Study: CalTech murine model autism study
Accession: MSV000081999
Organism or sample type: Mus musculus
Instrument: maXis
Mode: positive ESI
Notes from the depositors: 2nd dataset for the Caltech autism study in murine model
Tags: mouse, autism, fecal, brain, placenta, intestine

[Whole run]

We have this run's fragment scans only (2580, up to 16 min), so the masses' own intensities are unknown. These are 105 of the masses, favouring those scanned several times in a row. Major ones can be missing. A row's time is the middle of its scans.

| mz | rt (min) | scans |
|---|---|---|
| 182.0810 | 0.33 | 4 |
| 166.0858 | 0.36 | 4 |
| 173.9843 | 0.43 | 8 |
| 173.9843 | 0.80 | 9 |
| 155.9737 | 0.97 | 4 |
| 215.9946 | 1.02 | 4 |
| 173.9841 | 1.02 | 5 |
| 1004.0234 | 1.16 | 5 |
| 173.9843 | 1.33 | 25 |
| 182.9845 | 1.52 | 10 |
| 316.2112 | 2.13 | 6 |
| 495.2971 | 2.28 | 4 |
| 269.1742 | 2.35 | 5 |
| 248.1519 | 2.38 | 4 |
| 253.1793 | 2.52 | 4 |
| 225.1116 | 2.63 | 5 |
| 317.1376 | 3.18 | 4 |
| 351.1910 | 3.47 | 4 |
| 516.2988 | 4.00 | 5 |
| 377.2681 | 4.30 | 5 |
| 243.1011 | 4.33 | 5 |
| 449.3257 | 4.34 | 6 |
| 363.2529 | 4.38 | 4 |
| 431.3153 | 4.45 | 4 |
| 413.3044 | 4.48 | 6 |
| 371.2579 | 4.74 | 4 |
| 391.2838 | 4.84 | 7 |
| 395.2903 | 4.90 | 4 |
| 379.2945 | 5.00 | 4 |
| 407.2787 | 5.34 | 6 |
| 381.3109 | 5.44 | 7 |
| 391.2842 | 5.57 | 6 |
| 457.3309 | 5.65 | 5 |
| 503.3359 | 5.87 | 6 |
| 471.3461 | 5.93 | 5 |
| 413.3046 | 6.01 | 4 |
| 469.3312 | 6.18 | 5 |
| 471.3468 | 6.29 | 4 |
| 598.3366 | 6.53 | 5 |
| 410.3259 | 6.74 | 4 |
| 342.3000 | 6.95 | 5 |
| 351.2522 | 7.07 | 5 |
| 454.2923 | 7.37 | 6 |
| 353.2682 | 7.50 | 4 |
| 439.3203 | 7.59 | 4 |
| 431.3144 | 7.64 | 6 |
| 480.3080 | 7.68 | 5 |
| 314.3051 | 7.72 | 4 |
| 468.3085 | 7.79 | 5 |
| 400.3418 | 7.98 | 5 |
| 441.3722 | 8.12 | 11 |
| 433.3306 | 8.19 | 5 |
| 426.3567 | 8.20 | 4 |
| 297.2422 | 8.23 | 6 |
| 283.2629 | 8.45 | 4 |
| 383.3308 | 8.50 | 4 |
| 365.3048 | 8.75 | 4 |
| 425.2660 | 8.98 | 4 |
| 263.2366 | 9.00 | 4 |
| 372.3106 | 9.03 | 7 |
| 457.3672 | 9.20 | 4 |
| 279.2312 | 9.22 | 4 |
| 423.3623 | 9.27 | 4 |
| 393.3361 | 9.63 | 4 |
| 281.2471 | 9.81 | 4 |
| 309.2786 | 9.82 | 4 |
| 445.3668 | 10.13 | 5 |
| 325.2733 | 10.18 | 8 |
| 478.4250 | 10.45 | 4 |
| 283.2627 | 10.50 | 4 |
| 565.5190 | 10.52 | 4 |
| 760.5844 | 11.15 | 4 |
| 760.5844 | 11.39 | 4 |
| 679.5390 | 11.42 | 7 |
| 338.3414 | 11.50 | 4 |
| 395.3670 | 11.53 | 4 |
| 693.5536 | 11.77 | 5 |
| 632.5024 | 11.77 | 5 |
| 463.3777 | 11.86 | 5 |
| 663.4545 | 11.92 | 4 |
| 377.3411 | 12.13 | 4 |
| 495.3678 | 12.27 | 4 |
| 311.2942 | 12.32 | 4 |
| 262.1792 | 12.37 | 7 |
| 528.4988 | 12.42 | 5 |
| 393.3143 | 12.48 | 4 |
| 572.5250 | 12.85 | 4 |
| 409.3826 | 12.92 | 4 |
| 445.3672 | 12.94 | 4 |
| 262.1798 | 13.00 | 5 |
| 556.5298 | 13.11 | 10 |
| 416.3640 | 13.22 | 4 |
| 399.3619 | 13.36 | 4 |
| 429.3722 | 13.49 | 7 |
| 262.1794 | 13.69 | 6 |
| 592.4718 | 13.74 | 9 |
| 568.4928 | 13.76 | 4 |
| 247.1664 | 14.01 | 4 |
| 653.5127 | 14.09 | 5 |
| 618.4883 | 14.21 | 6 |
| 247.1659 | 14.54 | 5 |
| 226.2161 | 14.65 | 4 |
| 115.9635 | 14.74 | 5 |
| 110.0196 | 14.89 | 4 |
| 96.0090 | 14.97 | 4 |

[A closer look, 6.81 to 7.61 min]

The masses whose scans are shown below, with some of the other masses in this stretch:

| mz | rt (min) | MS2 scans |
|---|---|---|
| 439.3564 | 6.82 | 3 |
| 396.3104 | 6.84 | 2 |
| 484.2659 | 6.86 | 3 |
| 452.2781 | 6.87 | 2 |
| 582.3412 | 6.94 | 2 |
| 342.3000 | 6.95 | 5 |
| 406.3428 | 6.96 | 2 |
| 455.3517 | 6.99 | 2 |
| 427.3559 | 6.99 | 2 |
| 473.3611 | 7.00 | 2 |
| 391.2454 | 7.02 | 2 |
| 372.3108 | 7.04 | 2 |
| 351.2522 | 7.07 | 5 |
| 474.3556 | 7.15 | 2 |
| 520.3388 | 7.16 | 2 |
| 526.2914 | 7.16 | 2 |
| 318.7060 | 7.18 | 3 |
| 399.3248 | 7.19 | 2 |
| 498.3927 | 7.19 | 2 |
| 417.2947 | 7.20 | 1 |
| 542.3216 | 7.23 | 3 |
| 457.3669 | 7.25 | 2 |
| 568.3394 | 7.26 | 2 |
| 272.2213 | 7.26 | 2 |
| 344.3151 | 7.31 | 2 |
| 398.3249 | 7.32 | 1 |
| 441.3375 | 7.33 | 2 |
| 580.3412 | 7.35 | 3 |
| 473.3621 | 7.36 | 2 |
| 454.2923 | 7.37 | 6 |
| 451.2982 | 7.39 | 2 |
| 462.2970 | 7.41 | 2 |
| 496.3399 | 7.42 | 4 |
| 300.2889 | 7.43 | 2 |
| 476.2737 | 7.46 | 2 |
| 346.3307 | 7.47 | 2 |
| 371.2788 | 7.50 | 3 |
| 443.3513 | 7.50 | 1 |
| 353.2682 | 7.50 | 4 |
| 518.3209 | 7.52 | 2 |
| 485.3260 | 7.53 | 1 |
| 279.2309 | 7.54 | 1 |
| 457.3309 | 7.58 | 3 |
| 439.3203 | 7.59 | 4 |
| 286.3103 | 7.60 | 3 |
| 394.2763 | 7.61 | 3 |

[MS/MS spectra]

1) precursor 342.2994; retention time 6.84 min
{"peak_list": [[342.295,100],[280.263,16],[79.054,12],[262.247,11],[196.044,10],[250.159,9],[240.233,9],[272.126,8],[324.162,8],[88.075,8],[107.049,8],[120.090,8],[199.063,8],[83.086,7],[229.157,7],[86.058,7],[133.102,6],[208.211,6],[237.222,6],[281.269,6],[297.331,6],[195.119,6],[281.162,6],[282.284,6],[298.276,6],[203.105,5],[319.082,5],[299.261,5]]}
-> Fragments with one fitting formula: 107.049 C7H7O+, 88.075 C4H10NO+, 79.054 C6H7+.

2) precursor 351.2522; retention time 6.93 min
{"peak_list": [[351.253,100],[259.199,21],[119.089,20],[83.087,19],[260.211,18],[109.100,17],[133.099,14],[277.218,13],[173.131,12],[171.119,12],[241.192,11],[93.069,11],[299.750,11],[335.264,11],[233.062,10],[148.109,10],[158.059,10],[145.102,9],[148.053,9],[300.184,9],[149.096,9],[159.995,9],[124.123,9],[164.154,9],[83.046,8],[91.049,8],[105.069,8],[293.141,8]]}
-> Ion formula probably C21H35O4+.

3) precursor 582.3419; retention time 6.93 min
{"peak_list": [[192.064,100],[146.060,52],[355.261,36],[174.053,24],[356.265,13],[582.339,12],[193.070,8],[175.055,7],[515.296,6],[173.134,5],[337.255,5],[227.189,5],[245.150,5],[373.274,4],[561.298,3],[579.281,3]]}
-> C34H48NO7+; most likely C34H47NO7 as [M+H]+. No structure assigned. Class: Steroids and steroid derivatives. This scan alone may not settle the call.
Peak formulas, by exact mass: 582.339 = C34H48NO7+ (precursor) | 355.261 = C24H35O2+ | 192.064 = C10H10NO3+ | 146.060 = C9H8NO+
Ranked candidates for C34H47NO7 [M+H]+: CC(CCC(=O)O)C1CCC2C3C(O)CC4CC(OC(=O)CC5C(=O)Nc6ccccc65)CCC4(C)C3CC(O)C12C (in silico), p=0.15 | none of these, p=0.85

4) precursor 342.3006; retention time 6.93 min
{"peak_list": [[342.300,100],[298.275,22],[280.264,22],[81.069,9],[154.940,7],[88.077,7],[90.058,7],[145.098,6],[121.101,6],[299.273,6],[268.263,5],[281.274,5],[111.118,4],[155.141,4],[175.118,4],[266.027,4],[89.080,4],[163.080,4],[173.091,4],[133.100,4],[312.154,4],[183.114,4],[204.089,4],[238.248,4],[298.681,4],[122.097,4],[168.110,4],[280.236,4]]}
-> Ion formula probably C20H40NO3+. This scan alone may not settle the call.

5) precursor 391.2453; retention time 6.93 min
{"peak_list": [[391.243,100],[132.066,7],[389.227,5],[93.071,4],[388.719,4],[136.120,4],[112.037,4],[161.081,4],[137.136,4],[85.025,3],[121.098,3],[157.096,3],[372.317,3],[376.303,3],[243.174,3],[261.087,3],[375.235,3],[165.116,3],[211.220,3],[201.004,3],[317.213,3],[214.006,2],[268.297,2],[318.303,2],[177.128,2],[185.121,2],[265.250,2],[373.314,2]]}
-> Ion formula probably C21H36NaO5+. This ion alone may not settle the call.

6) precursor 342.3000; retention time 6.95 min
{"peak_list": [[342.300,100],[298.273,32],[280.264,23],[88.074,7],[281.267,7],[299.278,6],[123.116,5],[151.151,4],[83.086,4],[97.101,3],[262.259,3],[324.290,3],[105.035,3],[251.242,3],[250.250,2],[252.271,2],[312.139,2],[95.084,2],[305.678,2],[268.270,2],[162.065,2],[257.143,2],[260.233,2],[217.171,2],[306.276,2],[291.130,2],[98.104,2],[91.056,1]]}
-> Ion formula C20H40NO3+; adduct and structure open. This scan alone may not settle the call.

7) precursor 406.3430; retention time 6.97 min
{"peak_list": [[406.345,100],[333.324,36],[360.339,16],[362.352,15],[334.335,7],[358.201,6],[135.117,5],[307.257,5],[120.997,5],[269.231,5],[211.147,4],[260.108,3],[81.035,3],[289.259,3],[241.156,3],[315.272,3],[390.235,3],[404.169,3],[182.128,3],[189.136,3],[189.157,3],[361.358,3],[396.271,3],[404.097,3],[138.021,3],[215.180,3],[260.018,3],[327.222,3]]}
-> Losses from the precursor: CO2 to 362.352. Fragments with one fitting formula: 135.117 C10H15+.

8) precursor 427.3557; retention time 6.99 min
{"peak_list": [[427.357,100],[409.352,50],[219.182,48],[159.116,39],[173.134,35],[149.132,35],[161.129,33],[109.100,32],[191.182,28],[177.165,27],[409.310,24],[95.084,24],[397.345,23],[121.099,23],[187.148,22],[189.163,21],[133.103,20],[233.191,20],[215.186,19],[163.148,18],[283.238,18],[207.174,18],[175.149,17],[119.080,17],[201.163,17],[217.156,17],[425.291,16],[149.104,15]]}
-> Ion formula probably C29H47O2+. Much of the strong signal is not assigned to this ion.

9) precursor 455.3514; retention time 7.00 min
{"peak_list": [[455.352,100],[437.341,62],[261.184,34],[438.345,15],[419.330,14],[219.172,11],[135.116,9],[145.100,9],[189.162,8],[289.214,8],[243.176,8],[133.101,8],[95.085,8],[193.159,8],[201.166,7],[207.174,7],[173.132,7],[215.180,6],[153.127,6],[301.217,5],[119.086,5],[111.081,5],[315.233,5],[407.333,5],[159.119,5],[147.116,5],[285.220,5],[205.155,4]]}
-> C30H47O3+; most likely C30H46O3 as [M+H]+. No structure assigned.
Peak formulas, by exact mass: 455.352 = C30H47O3+ (precursor) | 437.341 = C30H45O2+ (H2O lost) | 419.330 = C30H43O+ (2 H2O lost) | 285.220 = C20H29O+ (C10H18O2 lost) | 261.184 = C17H25O2+ (C13H22O lost) | 207.174 = C14H23O+ | 193.159 = C13H21O+ | 189.162 = C14H21+ | 173.132 = C13H17+ | 153.127 = C10H17O+ | 147.116 = C11H15+ | 135.116 = C10H15+ | 133.101 = C10H13+ | 119.086 = C9H11+ | 111.081 = C7H11O+ | 95.085 = C7H11+

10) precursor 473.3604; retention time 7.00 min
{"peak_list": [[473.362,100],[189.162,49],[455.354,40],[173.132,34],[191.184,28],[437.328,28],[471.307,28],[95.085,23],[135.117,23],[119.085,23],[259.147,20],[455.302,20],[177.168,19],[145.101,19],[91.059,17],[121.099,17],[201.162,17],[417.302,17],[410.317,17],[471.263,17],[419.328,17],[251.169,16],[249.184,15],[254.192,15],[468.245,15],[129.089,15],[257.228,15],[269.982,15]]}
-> Ion formula C30H49O4+; adduct and structure open. This scan alone may not settle the call.

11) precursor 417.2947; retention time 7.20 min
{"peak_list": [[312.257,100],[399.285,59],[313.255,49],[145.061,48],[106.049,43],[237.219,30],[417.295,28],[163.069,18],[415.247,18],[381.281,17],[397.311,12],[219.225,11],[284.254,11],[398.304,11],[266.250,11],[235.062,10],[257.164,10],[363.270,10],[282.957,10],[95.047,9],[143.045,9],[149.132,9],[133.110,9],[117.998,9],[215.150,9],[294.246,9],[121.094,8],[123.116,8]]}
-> Ion formula probably C21H41N2O6+. This scan alone may not settle the call. Much of the strong signal is not assigned to this ion.

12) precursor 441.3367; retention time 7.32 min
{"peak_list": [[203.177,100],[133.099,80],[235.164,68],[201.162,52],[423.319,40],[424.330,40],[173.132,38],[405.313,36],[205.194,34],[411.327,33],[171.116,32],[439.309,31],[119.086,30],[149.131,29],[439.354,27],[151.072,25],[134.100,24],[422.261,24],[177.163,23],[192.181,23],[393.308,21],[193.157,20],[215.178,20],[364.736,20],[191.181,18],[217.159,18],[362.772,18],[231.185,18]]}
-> Fragments with one fitting formula: 173.132 C13H17+, 171.116 C13H15+, 149.131 C11H17+, 119.086 C9H11+.

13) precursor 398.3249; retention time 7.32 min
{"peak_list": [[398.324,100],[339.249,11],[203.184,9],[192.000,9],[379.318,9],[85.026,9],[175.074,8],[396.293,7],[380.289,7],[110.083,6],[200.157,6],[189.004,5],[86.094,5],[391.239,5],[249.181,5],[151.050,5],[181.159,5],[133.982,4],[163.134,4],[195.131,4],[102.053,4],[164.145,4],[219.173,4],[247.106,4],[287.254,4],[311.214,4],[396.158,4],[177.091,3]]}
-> Ion formula probably C23H44NO4+. This scan alone may not settle the call.

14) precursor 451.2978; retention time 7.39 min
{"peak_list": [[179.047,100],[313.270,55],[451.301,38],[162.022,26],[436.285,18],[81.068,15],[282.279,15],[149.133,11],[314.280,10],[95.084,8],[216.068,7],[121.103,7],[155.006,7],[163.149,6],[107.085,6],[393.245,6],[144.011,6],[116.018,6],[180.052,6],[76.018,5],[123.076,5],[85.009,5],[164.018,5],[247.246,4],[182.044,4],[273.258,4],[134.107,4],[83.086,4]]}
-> Ion formula probably C25H43N2O3S+. This scan alone may not settle the call.
Peak formulas, by exact mass: 451.301 = C25H43N2O3S+ (precursor) | 393.245 = C23H37O3S+ (C2H6N2 lost) | 282.279 = C18H36NO+ (C7H7NO2S lost) | 273.258 = C20H33+ (C5H10N2O3S lost) | 179.047 = C5H11N2O3S+ | 162.022 = C5H8NO3S+ | 149.133 = C11H17+ | 144.011 = C5H6NO2S+ | 123.076 = C3H11N2O3+ | 107.085 = C8H11+
Ranked candidates for C25H42N2O3S [M+H]+: S-[(2E,6E,10E)-geranylgeranyl]-cysteinylglycine, CC(C)=CCCC(C)=CCCC(C)=CCCC(C)=CCSCC(N)C(=O)NCC(=O)O, p=0.11 | none of these, p=0.89

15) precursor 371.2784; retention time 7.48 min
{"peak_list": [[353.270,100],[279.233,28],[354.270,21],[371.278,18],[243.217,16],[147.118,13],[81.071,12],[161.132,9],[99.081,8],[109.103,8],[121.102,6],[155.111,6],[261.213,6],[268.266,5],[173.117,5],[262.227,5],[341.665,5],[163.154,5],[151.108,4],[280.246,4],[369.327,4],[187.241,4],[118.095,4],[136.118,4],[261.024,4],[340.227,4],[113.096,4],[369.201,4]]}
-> Ion formula probably C21H39O5+.

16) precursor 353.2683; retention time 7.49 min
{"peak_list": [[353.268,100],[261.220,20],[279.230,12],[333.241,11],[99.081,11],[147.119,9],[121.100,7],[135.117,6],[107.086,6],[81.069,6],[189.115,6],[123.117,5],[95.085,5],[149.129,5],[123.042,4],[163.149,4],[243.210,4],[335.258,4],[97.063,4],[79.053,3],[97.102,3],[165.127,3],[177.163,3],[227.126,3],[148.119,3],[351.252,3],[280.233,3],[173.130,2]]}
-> Ion formula C21H37O4+; adduct and structure open.

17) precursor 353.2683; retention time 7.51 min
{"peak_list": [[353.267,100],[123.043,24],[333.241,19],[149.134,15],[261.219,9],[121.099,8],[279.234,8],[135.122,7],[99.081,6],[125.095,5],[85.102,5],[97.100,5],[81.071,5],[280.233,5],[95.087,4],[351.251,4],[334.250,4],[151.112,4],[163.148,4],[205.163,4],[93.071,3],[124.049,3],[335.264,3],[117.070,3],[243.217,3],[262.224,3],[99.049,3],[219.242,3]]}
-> Ion formula C21H37O4+; adduct and structure open.

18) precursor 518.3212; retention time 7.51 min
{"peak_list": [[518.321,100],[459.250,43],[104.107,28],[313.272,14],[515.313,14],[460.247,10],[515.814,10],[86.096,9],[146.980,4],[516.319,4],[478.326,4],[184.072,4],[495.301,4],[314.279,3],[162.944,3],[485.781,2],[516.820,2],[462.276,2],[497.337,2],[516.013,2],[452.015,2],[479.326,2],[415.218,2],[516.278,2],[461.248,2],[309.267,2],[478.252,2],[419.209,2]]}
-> Ion formula C24H50NNaO7P+; adduct and structure open. This scan alone may not settle the call.

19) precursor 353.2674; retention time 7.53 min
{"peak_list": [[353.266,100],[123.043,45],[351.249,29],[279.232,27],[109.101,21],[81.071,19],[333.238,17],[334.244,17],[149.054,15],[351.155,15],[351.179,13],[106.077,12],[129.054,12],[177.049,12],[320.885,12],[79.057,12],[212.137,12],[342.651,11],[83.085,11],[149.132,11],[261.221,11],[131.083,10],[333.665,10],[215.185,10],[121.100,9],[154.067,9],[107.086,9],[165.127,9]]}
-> Ion formula C21H37O4+; adduct and structure open. This scan alone may not settle the call.

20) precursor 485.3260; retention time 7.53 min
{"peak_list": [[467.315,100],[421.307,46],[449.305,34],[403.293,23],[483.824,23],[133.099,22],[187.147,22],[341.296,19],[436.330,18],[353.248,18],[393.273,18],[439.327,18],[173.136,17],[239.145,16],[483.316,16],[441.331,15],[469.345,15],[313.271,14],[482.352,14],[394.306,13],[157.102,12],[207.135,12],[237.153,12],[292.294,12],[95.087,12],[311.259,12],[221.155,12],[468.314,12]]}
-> Ion formula C30H45O5+; adduct and structure open.

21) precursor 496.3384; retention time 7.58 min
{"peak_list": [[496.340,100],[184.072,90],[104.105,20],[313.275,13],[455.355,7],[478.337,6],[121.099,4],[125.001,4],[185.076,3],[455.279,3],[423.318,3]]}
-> Ion formula C24H51NO7P+; adduct and structure open. This scan alone may not settle the call.
Peak formulas, by exact mass: 496.340 = C24H51NO7P+ (precursor) | 313.275 = C22H35N+• | 184.072 = C5H15NO4P+

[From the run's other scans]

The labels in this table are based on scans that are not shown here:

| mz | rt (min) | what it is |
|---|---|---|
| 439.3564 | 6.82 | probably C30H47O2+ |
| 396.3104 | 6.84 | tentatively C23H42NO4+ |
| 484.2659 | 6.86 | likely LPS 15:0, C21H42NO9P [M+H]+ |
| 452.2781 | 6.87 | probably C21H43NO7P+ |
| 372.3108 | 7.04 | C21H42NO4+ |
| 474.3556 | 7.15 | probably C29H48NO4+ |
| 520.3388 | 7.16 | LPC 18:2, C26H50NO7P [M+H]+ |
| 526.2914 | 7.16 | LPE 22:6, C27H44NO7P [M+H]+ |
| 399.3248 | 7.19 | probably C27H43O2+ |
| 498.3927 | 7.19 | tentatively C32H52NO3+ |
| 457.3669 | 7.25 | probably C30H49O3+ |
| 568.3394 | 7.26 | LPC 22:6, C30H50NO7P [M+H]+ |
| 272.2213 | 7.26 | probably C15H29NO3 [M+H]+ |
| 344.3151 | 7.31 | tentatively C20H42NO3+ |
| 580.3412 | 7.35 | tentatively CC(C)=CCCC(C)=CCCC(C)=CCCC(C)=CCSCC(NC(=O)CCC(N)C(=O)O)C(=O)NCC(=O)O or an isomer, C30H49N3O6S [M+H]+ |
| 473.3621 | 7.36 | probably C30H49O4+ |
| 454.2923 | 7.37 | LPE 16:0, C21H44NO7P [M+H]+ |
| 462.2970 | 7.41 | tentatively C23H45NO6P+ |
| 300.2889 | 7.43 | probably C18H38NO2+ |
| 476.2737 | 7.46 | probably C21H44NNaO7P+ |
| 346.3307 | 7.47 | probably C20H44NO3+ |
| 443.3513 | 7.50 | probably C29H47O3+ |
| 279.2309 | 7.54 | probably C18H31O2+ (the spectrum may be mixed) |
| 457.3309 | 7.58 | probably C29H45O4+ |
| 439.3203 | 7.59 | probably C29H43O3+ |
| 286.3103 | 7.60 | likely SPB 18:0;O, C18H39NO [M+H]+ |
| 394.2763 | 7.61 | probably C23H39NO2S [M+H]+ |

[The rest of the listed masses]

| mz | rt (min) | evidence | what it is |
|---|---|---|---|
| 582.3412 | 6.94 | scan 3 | probably C34H47NO7 [M+H]+ |
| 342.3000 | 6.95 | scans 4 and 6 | tentatively C20H40NO3+ |
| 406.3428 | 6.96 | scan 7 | unassigned |
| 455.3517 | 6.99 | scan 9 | probably C30H46O3 [M+H]+ |
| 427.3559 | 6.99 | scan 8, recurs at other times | tentatively C29H47O2+ (the spectrum may be mixed) (perhaps background, or a peak's tail) |
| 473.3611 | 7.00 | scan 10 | probably C30H49O4+ |
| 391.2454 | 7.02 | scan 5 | tentatively C21H36NaO5+ |
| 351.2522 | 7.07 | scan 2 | tentatively C21H35O4+ |
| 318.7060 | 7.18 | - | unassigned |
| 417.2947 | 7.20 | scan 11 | tentatively C21H41N2O6+ (the spectrum may be mixed) |
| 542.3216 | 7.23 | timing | probably [M+Na]+ of the molecule that gives 520.3388 (LPC 18:2) |
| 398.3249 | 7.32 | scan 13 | tentatively C23H44NO4+ |
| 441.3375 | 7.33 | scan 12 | unassigned |
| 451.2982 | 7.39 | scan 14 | tentatively C25H43N2O3S+ |
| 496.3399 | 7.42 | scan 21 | probably C24H51NO7P+ |
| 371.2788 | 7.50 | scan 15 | tentatively C21H39O5+ |
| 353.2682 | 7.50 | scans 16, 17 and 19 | probably C21H37O4+ |
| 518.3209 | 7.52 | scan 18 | probably C24H50NNaO7P+ |
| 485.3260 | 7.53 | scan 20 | probably C30H45O5+ |

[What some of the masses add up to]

- At 7.16 min, 2 masses probably come from one molecule, LPC 18:2 (C26H50NO7P): 520.3388 [M+H]+ and 542.3216 [M+Na]+.